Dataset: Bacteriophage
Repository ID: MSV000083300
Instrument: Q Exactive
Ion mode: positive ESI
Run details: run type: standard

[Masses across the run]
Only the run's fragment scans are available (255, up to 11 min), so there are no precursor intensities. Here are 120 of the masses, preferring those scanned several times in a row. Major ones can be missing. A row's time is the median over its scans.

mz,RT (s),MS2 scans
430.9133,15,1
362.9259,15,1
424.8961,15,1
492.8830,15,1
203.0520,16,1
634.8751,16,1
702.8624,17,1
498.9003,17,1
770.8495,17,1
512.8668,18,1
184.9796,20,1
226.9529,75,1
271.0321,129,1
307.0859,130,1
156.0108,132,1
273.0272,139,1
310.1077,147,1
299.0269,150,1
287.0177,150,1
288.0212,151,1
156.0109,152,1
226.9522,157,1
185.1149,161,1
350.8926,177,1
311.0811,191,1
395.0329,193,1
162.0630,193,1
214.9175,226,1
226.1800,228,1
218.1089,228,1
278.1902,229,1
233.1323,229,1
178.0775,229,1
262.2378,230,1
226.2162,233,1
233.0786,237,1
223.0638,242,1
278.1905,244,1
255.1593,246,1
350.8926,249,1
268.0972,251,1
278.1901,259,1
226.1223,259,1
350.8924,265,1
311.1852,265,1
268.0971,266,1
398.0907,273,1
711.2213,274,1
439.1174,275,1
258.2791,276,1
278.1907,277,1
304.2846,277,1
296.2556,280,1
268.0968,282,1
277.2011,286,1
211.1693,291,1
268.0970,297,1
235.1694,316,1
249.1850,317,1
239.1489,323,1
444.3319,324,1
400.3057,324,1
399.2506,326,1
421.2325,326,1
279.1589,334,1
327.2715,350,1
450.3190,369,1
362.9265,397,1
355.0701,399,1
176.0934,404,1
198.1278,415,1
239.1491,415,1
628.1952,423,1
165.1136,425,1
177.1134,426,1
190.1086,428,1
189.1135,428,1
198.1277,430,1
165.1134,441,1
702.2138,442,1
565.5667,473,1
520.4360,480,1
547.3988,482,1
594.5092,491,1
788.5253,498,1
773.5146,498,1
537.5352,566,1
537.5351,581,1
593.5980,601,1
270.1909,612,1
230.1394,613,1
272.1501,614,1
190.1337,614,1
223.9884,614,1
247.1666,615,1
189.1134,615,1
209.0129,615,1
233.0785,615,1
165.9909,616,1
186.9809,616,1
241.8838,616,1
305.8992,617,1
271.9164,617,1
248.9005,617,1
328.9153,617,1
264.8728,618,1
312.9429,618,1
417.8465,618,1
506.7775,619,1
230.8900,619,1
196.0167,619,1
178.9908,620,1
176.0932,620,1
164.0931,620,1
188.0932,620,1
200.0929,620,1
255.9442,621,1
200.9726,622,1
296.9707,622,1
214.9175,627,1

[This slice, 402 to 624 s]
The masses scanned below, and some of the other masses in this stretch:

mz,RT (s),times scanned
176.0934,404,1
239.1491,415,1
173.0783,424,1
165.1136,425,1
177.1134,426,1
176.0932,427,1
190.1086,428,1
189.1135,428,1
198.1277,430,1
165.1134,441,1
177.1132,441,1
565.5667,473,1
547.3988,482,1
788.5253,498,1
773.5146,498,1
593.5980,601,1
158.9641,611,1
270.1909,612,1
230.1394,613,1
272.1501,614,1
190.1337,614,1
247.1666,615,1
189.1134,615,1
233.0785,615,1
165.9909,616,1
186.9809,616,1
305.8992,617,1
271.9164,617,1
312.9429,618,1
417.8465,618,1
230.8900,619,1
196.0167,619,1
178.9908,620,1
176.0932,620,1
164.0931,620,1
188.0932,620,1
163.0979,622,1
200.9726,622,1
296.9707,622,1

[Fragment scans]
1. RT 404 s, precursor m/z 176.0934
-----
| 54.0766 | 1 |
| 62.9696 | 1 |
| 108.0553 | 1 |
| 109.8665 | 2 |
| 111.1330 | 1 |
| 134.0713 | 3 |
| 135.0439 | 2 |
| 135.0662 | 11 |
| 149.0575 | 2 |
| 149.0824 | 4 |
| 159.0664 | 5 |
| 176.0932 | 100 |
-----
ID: Ion formula C8H10N5+; adduct and structure open. Estimated probability 1.00.
Peak assignments:
  108.0553: C5H6N3+ (loss of C3H4N2)
  134.0713: C7H8N3+ (loss of CH2N2)
  135.0662: C6H7N4+ (loss of C2H3N)
  149.0824: C7H9N4+ (loss of HCN)
  159.0664: C8H7N4+ (loss of NH3)
  176.0932: precursor

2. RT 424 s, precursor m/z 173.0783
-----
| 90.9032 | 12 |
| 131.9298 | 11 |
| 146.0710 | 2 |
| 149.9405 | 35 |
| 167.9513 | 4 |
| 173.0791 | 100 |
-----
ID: Best ion formula, uncertain: C6H14NaO4+.

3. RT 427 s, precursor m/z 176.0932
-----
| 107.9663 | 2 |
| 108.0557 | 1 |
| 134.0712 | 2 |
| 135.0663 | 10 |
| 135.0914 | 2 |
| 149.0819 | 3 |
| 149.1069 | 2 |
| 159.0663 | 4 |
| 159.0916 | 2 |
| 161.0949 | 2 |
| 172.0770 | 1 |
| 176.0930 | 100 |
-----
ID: Ion formula C8H10N5+; adduct and structure open. Estimated probability 1.00.
Peak assignments:
  108.0557: C5H6N3+ (loss of C3H4N2)
  134.0712: C7H8N3+ (loss of CH2N2)
  135.0663: C6H7N4+ (loss of C2H3N)
  149.0819: C7H9N4+ (loss of HCN)
  159.0663: C8H7N4+ (loss of NH3)
  176.0930: precursor

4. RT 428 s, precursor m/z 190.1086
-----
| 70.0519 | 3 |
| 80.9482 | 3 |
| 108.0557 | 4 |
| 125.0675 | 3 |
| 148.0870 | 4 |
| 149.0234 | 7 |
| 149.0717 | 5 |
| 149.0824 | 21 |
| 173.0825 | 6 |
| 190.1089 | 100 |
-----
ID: Best ion formula, uncertain: C9H12N5+. Estimated probability 0.89.
Peak assignments:
  108.0557: C5H6N3+ (loss of C4H6N2)
  148.0870: C8H10N3+ (loss of CH2N2)
  149.0824: C7H9N4+ (loss of C2H3N)
  173.0825: C9H9N4+ (loss of NH3)
  190.1089: precursor

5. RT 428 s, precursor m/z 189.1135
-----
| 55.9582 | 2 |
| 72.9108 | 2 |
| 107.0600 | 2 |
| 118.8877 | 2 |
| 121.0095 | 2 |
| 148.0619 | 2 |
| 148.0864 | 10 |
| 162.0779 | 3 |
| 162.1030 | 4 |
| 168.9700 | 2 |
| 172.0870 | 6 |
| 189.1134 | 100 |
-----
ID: Ion formula C10H13N4+; adduct and structure open. Estimated probability 0.92.
Peak assignments:
  107.0600: C6H7N2+ (loss of C4H6N2)
  148.0864: C8H10N3+ (loss of C2H3N)
  162.1030: C9H12N3+ (loss of HCN)
  172.0870: C10H10N3+ (loss of NH3)
  189.1134: precursor

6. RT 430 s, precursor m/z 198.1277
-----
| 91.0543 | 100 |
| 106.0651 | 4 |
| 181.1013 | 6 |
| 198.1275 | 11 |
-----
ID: Ion formula C14H16N+; adduct and structure open. Estimated probability 1.00. Class: Benzene and substituted derivatives.
Peak assignments:
  91.0543: C7H7+
  106.0651: C7H8N+ (loss of C7H8)
  181.1013: C14H13+ (loss of NH3)
  198.1275: precursor

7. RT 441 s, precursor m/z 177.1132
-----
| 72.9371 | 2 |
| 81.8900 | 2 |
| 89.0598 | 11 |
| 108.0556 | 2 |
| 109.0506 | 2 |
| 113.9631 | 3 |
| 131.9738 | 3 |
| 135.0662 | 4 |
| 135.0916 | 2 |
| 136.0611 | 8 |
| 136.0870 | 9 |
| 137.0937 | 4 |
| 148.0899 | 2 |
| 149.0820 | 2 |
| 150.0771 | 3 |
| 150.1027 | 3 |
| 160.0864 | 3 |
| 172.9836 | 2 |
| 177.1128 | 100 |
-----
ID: Best ion formula, uncertain: C9H13N4+.

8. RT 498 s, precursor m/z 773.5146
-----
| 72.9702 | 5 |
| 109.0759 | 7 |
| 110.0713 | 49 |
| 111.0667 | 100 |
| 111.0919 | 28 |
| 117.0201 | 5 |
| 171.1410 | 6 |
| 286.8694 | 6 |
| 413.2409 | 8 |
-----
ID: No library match. No formula scored well.

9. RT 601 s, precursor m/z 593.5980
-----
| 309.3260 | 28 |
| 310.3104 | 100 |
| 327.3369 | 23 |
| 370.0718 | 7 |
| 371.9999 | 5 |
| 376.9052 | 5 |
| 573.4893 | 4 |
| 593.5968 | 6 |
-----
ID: [M+H]+ of C38H76N2O2; probably CCCCCCCCCCCCCCCCCC(=O)NCCNC(=O)CCCCCCCCCCCCCCCCC or a near isomer. Estimated probability 0.74. Class: Fatty Acyls.
Peak assignments:
  309.3260: C20H41N2+
  310.3104: C20H40NO+
  327.3369: C20H43N2O+
  593.5968: precursor

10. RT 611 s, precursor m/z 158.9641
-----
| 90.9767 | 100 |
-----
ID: Reads as salt cluster ion. Estimated probability 0.65.

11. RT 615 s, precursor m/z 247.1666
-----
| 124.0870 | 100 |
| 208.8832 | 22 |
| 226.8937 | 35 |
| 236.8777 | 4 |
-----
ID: Ion formula C12H19N6+; adduct and structure open. Another ion of the same compound would help confirm this. Estimated probability 0.95.
Peak assignments:
  124.0870: C6H10N3+

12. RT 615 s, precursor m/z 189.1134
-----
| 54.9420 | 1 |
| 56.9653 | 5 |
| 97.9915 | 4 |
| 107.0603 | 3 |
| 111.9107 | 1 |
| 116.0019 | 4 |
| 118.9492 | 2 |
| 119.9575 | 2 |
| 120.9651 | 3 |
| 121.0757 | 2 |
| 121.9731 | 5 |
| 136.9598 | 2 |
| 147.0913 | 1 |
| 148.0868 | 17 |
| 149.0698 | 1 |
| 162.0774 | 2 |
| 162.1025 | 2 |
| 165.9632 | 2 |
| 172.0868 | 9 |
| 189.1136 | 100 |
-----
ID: Ion formula C10H13N4+; adduct and structure open. Possibly formed in the source. Estimated probability 0.98.
Peak assignments:
  107.0603: C6H7N2+ (loss of C4H6N2)
  121.0757: C7H9N2+ (loss of C3H4N2)
  147.0913: C9H11N2+ (loss of CH2N2)
  148.0868: C8H10N3+ (loss of C2H3N)
  162.1025: C9H12N3+ (loss of HCN)
  172.0868: C10H10N3+ (loss of NH3)
  189.1136: precursor

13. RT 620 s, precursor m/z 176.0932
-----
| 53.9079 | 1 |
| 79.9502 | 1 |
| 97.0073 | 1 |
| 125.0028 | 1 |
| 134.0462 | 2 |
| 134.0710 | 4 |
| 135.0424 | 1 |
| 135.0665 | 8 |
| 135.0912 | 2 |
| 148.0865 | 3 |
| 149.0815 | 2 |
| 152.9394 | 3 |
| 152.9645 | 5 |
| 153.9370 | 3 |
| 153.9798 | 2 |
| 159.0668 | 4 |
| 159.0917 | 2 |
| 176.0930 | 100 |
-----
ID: Ion formula C8H10N5+; adduct and structure open.

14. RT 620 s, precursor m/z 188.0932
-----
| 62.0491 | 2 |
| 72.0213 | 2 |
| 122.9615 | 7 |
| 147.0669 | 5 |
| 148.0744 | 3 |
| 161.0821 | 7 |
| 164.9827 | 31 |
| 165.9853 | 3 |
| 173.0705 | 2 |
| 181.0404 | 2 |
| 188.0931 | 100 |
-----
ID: Best ion formula, uncertain: C9H10N5+. The call may need more than this one scan.

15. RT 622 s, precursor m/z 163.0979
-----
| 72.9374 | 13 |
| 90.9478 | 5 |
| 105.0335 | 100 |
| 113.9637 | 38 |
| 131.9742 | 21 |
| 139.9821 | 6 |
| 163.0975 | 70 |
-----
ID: Best ion formula, uncertain: C8H11N4+. The call may need more than this one scan.

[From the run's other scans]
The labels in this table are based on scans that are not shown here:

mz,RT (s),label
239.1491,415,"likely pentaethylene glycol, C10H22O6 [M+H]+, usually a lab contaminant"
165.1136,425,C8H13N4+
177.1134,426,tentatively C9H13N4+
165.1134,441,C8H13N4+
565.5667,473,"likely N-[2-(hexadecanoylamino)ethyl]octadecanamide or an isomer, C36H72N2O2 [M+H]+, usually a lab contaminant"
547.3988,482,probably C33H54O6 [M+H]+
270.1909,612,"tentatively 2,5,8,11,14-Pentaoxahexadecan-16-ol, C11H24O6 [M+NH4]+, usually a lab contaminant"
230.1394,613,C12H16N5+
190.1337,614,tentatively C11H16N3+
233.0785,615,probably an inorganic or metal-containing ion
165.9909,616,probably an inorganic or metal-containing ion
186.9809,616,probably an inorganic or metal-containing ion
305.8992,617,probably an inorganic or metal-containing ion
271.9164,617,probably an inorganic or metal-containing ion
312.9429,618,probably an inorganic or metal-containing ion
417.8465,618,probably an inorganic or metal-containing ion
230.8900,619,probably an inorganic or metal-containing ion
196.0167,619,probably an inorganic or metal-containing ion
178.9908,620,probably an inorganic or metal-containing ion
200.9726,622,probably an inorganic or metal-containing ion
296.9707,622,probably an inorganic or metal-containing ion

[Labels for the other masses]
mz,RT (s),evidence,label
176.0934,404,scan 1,C8H10N5+
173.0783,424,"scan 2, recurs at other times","tentatively C6H14NaO4+ (perhaps background, or a peak's tail)"
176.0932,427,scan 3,C8H10N5+
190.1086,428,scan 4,tentatively C9H12N5+
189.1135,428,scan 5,C10H13N4+
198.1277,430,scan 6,C14H16N+
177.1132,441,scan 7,tentatively C9H13N4+
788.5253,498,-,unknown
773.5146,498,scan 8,unknown
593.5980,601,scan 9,"likely CCCCCCCCCCCCCCCCCC(=O)NCCNC(=O)CCCCCCCCCCCCCCCCC or an isomer, C38H76N2O2 [M+H]+, usually a lab contaminant"
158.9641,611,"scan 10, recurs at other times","probably a salt cluster ion (perhaps background, or a peak's tail)"
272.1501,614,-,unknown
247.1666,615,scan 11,probably C12H19N6+
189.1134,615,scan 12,C10H13N4+
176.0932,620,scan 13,probably C8H10N5+
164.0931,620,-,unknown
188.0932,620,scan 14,tentatively C9H10N5+
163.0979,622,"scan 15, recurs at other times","tentatively C8H11N4+ (perhaps background, or a peak's tail)"